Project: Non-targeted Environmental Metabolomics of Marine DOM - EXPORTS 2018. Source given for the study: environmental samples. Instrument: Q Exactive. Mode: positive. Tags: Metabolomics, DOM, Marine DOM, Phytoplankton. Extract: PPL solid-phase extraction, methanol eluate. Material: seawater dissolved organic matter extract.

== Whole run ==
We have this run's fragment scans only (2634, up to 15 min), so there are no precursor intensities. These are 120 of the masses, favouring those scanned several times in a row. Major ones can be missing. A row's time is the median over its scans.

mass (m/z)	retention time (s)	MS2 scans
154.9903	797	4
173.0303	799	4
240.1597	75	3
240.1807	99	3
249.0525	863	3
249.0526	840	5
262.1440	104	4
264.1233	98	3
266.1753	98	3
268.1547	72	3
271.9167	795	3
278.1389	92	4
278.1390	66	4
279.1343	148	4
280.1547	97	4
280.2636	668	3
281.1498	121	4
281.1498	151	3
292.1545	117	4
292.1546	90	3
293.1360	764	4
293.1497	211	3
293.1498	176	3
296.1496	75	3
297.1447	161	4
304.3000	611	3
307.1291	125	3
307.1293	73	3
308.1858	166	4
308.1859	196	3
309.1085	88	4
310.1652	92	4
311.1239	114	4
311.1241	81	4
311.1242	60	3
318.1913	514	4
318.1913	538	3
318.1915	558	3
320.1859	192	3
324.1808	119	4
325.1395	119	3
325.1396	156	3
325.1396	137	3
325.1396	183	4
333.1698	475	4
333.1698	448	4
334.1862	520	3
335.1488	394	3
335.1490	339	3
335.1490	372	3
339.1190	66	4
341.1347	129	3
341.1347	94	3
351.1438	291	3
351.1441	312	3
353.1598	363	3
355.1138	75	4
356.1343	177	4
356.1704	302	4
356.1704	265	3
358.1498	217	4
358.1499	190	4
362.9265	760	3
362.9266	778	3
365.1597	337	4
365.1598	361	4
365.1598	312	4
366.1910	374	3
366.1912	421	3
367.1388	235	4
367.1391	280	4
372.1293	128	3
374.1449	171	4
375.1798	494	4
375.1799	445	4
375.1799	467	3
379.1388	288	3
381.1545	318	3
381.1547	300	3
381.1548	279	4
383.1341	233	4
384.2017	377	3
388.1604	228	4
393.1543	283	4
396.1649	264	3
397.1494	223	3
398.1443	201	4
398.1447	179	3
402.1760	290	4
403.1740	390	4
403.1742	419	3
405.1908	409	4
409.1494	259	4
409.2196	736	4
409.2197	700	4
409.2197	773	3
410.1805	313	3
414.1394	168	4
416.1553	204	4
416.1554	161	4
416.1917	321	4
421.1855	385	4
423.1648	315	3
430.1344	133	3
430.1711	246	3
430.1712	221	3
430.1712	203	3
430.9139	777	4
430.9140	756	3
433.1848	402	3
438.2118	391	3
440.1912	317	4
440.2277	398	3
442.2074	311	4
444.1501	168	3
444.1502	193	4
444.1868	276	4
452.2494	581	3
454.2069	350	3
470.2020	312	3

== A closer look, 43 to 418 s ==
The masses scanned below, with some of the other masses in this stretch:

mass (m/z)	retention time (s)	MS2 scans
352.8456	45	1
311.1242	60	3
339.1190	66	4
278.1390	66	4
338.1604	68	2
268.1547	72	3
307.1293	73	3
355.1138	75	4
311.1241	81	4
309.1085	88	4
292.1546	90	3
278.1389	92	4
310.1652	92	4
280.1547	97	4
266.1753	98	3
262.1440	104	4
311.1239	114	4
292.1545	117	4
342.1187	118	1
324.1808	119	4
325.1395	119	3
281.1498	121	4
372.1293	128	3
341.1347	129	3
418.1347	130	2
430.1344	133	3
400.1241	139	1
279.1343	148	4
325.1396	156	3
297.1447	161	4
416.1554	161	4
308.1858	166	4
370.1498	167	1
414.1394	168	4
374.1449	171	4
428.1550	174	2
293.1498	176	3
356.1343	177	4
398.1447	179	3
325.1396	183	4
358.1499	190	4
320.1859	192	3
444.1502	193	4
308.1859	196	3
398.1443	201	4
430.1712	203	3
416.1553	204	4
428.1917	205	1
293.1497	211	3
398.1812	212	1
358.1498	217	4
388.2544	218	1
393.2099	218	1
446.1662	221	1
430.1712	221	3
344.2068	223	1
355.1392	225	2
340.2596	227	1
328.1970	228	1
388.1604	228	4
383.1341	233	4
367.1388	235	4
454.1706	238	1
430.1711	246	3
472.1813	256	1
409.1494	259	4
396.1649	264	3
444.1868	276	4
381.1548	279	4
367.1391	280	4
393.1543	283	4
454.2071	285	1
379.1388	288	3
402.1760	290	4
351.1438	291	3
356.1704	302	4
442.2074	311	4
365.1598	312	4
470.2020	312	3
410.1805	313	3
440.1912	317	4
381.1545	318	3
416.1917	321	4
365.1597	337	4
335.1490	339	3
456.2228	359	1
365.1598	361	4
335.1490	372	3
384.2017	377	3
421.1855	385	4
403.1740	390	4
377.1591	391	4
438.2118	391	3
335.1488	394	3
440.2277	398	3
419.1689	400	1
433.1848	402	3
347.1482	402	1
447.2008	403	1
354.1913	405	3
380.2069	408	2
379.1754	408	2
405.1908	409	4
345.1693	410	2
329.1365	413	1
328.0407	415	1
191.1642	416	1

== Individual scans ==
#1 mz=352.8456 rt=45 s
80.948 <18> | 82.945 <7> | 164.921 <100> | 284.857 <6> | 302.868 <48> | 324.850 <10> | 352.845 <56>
Reads as inorganic or metal-containing ion.

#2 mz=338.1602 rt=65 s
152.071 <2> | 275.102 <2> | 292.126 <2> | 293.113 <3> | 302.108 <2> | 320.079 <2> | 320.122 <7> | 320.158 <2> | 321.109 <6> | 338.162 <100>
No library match. No formula scored well. Small ions: 152.071 C8H10NO2+.

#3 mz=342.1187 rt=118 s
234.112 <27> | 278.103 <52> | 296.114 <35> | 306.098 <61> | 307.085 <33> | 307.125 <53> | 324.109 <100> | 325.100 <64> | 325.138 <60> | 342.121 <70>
Ion C15H20NO8+, likely [M+H]+ of C15H19NO8; structure open.
Annotated peaks: 342.121 = precursor; 306.098 = C15H16NO6+ (2 H2O lost); 296.114 = C14H18NO6+ (CH2O2 lost); 278.103 = C14H16NO5+ (CH2O2 + H2O lost); 234.112 = C13H16NO3+

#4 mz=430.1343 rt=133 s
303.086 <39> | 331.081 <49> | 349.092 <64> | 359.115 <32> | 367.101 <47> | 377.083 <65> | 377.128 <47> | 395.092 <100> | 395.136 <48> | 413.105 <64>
Ion C18H24NO11+, likely [M+NH4]+ of C18H20O11; structure open.

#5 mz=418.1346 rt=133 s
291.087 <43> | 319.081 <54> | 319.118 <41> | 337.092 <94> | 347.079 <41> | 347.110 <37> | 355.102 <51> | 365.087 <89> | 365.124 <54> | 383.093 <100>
Tentative composition C17H24NO11+.
Annotated peaks: 365.087 = C17H17O9+ (2 H2O + NH3 lost); 355.102 = C16H19O9+ (CH5NO2 lost); 337.092 = C16H17O8+; 319.081 = C16H15O7+; 291.087 = C15H15O6+

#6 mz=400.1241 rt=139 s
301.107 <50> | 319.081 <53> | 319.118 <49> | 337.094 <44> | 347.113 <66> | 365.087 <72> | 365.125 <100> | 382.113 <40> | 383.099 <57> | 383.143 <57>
Tentative composition C17H22NO10+.

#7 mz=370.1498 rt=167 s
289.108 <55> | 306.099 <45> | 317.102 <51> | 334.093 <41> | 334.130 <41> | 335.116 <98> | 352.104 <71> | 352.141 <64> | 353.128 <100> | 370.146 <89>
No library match. No formula scored well.

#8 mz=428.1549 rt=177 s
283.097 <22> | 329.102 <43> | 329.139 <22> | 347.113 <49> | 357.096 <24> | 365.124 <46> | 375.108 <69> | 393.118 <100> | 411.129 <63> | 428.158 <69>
Ion C19H26NO10+, likely [M+NH4]+ of C19H22O10; structure open.
Annotated peaks: 428.158 = precursor; 411.129 = C19H23O10+ (NH3 lost); 393.118 = C19H21O9+ (H2O + NH3 lost); 375.108 = C19H19O8+ (2 H2O + NH3 lost); 365.124 = C18H21O8+ (CH5NO2 lost); 357.096 = C19H17O7+; 347.113 = C18H19O7+; 329.102 = C18H17O6+; 283.097 = C17H15O4+

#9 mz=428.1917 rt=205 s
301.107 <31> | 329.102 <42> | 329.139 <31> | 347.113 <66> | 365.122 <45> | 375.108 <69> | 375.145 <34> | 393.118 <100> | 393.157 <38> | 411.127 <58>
Ion C20H30NO9+, likely [M+NH4]+ of C20H26O9; structure open.

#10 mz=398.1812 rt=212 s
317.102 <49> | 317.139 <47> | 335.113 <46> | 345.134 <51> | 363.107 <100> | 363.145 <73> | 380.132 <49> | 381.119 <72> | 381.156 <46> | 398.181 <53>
Ion C19H28NO8+, likely [M+NH4]+ of C19H24O8; structure open.
Annotated peaks: 398.181 = precursor; 363.145 = C19H23O7+ (H2O + NH3 lost); 345.134 = C19H21O6+ (2 H2O + NH3 lost); 335.113 = C17H19O7+; 317.139 = C18H21O5+; 317.102 = C17H17O6+

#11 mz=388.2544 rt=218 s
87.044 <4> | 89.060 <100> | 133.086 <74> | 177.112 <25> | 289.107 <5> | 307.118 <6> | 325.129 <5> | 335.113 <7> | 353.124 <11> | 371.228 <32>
[M+NH4]+ of C16H34O9; probably Octaethylene glycol, OCCOCCOCCOCCOCCOCCOCCOCCO or a near isomer. Likely class: Organooxygen compounds.
Possible structures for C16H34O9 [M+NH4]+ (probability): Octaethylene glycol, OCCOCCOCCOCCOCCOCCOCCOCCO (0.49); other (0.51)
Annotated peaks: 371.228 = C16H35O9+ (NH3 lost); 177.112 = C8H17O4+; 133.086 = C6H13O3+; 89.060 = C4H9O2+; 87.044 = C4H7O2+

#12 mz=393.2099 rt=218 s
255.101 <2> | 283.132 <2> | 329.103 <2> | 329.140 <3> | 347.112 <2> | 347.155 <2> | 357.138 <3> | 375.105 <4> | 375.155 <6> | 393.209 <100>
Elutes with scan 11, and together they fit one molecule, C16H34O9, as [M+NH4]+ there and [M+Na]+ here. That would make the ion C16H34NaO9+.

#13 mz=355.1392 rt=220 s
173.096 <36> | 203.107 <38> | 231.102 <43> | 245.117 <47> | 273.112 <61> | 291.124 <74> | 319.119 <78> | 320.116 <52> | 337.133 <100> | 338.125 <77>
Ion C17H23O8+, likely [M+H]+ of C17H22O8; structure open.
Annotated peaks: 291.124 = C16H19O5+ (CH2O2 + H2O lost); 273.112 = C16H17O4+; 245.117 = C15H17O3+; 231.102 = C14H15O3+; 203.107 = C13H15O2+; 173.096 = C12H13O+

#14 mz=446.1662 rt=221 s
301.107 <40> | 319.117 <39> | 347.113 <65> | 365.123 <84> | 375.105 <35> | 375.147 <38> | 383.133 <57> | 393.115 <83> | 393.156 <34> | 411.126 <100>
Ion formula C19H28NO11+; adduct and structure open.
Annotated peaks: 383.133 = C18H23O9+ (CH5NO2 lost); 365.123 = C18H21O8+; 347.113 = C18H19O7+; 319.117 = C17H19O6+; 301.107 = C17H17O5+

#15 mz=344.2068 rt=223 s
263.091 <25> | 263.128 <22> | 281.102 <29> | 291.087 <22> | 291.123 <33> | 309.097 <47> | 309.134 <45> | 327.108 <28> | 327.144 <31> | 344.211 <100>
Probably not a sample metabolite as such: calcium adduct ion, CaC12H33N4O3Na+.

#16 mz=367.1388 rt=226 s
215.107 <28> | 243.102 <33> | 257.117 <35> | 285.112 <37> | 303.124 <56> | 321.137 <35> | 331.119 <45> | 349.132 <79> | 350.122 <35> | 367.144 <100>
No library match. No formula scored well.

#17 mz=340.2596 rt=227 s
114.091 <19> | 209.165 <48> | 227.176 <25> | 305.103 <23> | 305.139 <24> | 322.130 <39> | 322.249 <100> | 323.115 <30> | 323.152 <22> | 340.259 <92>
Ion formula C18H34N3O3+; adduct and structure open. This scan alone may not settle the call.

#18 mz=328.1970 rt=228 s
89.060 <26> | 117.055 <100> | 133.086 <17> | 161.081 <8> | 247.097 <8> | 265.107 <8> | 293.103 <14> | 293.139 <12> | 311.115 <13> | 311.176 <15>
[M+NH4]+ of C13H26O8; a weak lead is COC(=O)COCCOCCOCCOCCOCCO or something close to it.
Possible structures for C13H26O8 [M+NH4]+ (probability): COC(=O)COCCOCCOCCOCCOCCO (0.24); other (0.76)
Annotated peaks: 161.081 = C7H13O4+; 133.086 = C6H13O3+; 117.055 = C5H9O3+; 89.060 = C4H9O2+

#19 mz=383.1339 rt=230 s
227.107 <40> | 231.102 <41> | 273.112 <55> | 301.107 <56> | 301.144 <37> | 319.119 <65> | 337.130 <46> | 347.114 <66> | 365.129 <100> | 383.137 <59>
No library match. No formula scored well. Mass differences fit 2 H2O to 347.114, CH2O2 to 337.130, CH2O2 + H2O to 319.119.

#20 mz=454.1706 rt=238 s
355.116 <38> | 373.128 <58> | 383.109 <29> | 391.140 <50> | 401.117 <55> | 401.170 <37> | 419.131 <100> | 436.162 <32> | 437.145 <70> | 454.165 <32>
Ion formula C21H28NO10+; adduct and structure open. Another ion of the same compound would help confirm this.

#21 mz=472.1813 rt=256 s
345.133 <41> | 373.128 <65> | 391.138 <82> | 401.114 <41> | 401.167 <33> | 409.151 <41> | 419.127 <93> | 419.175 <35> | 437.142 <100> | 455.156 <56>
Ion formula C21H30NO11+; adduct and structure open.
Annotated peaks: 455.156 = C21H27O11+ (NH3 lost); 409.151 = C20H25O9+ (CH5NO2 lost); 401.167 = C18H27NO9+•; 391.138 = C20H23O8+; 373.128 = C20H21O7+; 345.133 = C19H21O6+

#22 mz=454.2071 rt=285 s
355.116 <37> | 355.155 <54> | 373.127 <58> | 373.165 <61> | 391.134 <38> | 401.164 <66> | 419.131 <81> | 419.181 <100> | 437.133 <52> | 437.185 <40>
Ion formula C22H32NO9+; adduct and structure open.

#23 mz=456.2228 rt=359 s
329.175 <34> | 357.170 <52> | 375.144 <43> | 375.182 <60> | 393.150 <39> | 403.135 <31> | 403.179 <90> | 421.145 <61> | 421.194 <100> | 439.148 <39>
Ion C22H34NO9+, likely [M+NH4]+ of C22H30O9; structure open.

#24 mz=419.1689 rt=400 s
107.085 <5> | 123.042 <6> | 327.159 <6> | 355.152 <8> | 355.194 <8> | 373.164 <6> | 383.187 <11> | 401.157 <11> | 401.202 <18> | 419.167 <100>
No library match. No formula scored well. Mass differences fit CH2O2 to 373.164, CH2O2 + H2O to 355.152. Small ions: 107.085 C8H11+.

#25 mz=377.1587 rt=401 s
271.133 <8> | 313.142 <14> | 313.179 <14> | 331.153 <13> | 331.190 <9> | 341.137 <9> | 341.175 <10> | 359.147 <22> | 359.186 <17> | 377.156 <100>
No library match. No formula scored well. Mass differences fit H2O to 359.147, 2 H2O to 341.137, CH2O2 to 331.153, CH2O2 + H2O to 313.142.

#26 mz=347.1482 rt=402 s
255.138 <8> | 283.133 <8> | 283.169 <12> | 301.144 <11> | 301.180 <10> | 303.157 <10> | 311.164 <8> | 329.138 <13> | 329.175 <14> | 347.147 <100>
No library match. No formula scored well. Mass differences fit H2O to 329.138, CH2O2 to 301.144, CH2O2 + H2O to 283.133.

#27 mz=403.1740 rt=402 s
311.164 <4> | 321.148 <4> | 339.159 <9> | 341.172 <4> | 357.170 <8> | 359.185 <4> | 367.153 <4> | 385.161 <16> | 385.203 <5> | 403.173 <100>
Tentative composition C22H27O7+. This scan alone may not settle the call.
Annotated peaks: 403.173 = precursor; 367.153 = C22H23O5+ (2 H2O lost); 359.185 = C21H27O5+ (CO2 lost); 357.170 = C21H25O5+ (CH2O2 lost); 339.159 = C21H23O4+ (CH2O2 + H2O lost); 311.164 = C20H23O3+ (C2H4O4 lost)

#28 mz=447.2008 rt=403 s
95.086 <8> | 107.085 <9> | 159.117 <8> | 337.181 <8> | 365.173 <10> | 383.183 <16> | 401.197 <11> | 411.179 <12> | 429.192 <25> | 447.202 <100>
Ion C24H31O8+, likely [M+H]+ of C24H30O8; structure open.
Annotated peaks: 447.202 = precursor; 429.192 = C24H29O7+ (H2O lost); 401.197 = C23H29O6+ (CH2O2 lost); 337.181 = C22H25O3+; 159.117 = C12H15+; 107.085 = C8H11+; 95.086 = C7H11+

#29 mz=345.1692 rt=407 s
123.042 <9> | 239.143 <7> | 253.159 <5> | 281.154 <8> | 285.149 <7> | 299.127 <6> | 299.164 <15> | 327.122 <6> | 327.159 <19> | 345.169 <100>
Tentative composition C20H25O5+.
Annotated peaks: 345.169 = precursor; 327.159 = C20H23O4+ (H2O lost); 299.164 = C19H23O3+ (CH2O2 lost); 299.127 = C18H19O4+ (C2H6O lost); 285.149 = C18H21O3+ (C2H4O2 lost); 281.154 = C19H21O2+ (CH2O2 + H2O lost); 253.159 = C18H21O+ (C2H4O4 lost); 239.143 = C17H19O+

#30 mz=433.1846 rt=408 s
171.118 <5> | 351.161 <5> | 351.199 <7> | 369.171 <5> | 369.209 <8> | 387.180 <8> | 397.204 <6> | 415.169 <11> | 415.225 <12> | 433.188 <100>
Tentative composition C23H29O8+. This scan alone may not settle the call.

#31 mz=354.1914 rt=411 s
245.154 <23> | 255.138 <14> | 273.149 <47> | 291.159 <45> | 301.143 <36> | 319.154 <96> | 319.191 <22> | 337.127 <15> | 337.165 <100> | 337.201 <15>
Ion C18H28NO6+, likely [M+NH4]+ of C18H24O6; structure open.
Annotated peaks: 337.165 = C18H25O6+ (NH3 lost); 319.154 = C18H23O5+ (H2O + NH3 lost); 301.143 = C18H21O4+ (2 H2O + NH3 lost); 291.159 = C17H23O4+ (CH5NO2 lost); 273.149 = C17H21O3+; 255.138 = C17H19O2+; 245.154 = C16H21O2+

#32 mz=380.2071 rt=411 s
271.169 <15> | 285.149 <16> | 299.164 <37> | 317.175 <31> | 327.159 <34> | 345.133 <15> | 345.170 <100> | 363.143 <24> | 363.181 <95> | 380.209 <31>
Ion C20H30NO6+, likely [M+NH4]+ of C20H26O6; structure open.
Annotated peaks: 380.209 = precursor; 363.181 = C20H27O6+ (NH3 lost); 345.170 = C20H25O5+ (H2O + NH3 lost); 327.159 = C20H23O4+ (2 H2O + NH3 lost); 317.175 = C19H25O4+ (CH5NO2 lost); 299.164 = C19H23O3+; 285.149 = C18H21O3+; 271.169 = C18H23O2+

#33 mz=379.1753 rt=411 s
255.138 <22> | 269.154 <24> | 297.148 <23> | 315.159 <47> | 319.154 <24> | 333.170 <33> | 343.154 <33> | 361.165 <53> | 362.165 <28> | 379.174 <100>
Ion formula C20H27O7+; adduct and structure open.
Annotated peaks: 379.174 = precursor; 361.165 = C20H25O6+ (H2O lost); 343.154 = C20H23O5+ (2 H2O lost); 333.170 = C19H25O5+ (CH2O2 lost); 319.154 = C18H23O5+ (C2H4O2 lost); 315.159 = C19H23O4+ (CH2O2 + H2O lost); 297.148 = C19H21O3+; 269.154 = C18H21O2+; 255.138 = C17H19O2+

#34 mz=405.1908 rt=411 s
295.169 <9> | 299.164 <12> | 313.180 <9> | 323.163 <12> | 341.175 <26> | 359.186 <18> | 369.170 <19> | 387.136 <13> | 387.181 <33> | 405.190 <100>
Ion formula C22H29O7+; adduct and structure open.
Annotated peaks: 405.190 = precursor; 387.181 = C22H27O6+ (H2O lost); 369.170 = C22H25O5+ (2 H2O lost); 359.186 = C21H27O5+ (CH2O2 lost); 341.175 = C21H25O4+ (CH2O2 + H2O lost); 313.180 = C20H25O3+ (C2H4O4 lost); 299.164 = C19H23O3+; 295.169 = C20H23O2+

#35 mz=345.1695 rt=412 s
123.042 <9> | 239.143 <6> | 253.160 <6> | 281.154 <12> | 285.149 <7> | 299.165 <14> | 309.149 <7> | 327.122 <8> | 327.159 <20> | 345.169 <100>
Tentative composition C20H25O5+.
Annotated peaks: 345.169 = precursor; 327.159 = C20H23O4+ (H2O lost); 309.149 = C20H21O3+ (2 H2O lost); 299.165 = C19H23O3+ (CH2O2 lost); 285.149 = C18H21O3+ (C2H4O2 lost); 281.154 = C19H21O2+ (CH2O2 + H2O lost); 239.143 = C17H19O+

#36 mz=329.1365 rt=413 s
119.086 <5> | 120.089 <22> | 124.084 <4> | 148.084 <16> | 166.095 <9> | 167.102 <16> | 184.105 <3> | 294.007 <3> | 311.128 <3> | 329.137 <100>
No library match. No formula scored well. Small ions: 119.086 C9H11+.

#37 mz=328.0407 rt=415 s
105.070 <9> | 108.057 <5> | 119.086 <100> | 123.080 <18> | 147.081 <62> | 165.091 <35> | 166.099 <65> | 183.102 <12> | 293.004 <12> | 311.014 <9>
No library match. Formula candidates: C14H15ClNO4S+ 0.42. Mass differences fit H2O + NH3 to 293.004. Small ions: 119.086 C9H11+, 105.070 C8H9+.

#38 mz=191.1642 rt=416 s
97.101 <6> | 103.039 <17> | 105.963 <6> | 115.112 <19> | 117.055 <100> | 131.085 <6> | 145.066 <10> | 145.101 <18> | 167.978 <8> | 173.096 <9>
Tentative composition C10H23O3+. Much of the strong signal is not assigned to this ion.

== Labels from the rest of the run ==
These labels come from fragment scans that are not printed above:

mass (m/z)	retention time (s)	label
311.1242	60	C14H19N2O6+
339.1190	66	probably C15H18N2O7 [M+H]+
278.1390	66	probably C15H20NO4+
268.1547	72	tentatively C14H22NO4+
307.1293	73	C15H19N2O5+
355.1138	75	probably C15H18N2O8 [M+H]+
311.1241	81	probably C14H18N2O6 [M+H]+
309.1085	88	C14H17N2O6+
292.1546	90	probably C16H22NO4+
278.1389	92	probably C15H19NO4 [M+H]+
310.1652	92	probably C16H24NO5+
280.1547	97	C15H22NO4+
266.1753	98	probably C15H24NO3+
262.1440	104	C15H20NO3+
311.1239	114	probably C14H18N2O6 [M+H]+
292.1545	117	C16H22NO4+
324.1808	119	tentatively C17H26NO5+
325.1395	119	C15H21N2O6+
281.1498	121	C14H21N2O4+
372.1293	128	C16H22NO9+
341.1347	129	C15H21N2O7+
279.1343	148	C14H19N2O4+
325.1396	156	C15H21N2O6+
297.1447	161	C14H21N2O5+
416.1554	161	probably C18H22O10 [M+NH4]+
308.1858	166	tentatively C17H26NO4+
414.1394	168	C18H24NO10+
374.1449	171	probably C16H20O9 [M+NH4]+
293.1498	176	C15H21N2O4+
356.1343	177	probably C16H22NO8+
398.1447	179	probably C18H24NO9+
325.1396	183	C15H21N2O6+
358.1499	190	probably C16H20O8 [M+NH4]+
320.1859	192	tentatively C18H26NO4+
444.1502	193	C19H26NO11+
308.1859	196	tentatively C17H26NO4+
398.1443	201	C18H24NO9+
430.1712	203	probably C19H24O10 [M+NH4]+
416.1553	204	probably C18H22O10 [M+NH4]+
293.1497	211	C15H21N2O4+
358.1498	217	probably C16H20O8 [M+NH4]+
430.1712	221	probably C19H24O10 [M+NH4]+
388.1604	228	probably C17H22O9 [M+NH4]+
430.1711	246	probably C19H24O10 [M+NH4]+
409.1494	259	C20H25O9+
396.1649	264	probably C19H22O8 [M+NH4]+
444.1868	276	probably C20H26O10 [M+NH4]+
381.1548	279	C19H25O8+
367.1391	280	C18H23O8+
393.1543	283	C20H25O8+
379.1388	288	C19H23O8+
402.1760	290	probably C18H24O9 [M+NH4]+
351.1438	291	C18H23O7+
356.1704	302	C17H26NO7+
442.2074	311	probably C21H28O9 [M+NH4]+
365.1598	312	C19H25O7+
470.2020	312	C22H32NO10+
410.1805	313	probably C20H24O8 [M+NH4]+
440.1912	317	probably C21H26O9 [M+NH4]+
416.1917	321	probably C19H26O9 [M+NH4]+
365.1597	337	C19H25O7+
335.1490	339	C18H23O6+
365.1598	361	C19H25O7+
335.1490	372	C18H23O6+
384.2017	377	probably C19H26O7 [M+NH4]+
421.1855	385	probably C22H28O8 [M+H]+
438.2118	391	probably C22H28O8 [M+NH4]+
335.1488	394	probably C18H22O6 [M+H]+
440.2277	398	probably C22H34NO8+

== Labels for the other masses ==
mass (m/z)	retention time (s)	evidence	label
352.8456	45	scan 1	probably an inorganic or metal-containing ion
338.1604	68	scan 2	unknown
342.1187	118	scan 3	probably C15H19NO8 [M+H]+
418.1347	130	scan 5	tentatively C17H24NO11+
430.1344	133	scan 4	probably C18H20O11 [M+NH4]+
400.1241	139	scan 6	tentatively C17H22NO10+
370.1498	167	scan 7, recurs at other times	unknown (perhaps background, or a peak's tail)
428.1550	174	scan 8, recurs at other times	probably C19H22O10 [M+NH4]+ (perhaps background, or a peak's tail)
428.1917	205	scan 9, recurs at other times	probably C20H26O9 [M+NH4]+ (perhaps background, or a peak's tail)
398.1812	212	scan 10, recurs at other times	probably C19H24O8 [M+NH4]+ (perhaps background, or a peak's tail)
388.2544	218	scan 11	likely Octaethylene glycol or an isomer, C16H34O9 [M+NH4]+, usually a lab contaminant
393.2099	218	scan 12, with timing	probably [M+Na]+ of the molecule that gives 388.2544 (likely Octaethylene glycol or an isomer), usually a lab contaminant
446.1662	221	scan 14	C19H28NO11+
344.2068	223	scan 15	probably a calcium adduct ion
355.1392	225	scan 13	probably C17H22O8 [M+H]+
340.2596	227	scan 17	probably C18H34N3O3+
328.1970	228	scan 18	tentatively COC(=O)COCCOCCOCCOCCOCCO or an isomer, C13H26O8 [M+NH4]+, usually a lab contaminant
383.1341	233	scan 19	unknown
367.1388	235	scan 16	unknown
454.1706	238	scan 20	probably C21H28NO10+
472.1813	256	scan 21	C21H30NO11+
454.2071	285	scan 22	probably C22H32NO9+
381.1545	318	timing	probably [M+H-H2O]+ of the molecule that gives 416.1917 (C19H26O9)
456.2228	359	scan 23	probably C22H30O9 [M+NH4]+
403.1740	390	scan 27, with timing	probably [M+H-H2O]+ of the molecule that gives 421.1855 (C22H28O8)
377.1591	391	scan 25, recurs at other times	unknown (perhaps background, or a peak's tail)
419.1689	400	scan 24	unknown
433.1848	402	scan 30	tentatively C23H29O8+
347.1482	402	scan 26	unknown
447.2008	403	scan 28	probably C24H30O8 [M+H]+
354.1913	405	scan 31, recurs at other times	probably C18H24O6 [M+NH4]+ (perhaps background, or a peak's tail)
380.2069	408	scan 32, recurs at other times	probably C20H26O6 [M+NH4]+ (perhaps background, or a peak's tail)
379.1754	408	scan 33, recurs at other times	C20H27O7+ (perhaps background, or a peak's tail)
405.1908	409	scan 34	C22H29O7+
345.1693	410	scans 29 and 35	tentatively C20H25O5+
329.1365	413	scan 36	unknown
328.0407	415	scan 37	unknown
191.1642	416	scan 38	tentatively C10H23O3+ (the spectrum may be mixed)

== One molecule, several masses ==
- At 218 s, 2 masses probably come from one molecule, likely Octaethylene glycol or an isomer (C16H34O9), usually a lab contaminant: 388.2544 [M+NH4]+ and 393.2099 [M+Na]+.
- At 321 s, 2 masses probably come from one molecule, C19H26O9: 416.1917 [M+NH4]+ and 381.1545 [M+H-H2O]+.
- At 385 s, 2 masses probably come from one molecule, C22H28O8: 421.1855 [M+H]+ and 403.1740 [M+H-H2O]+.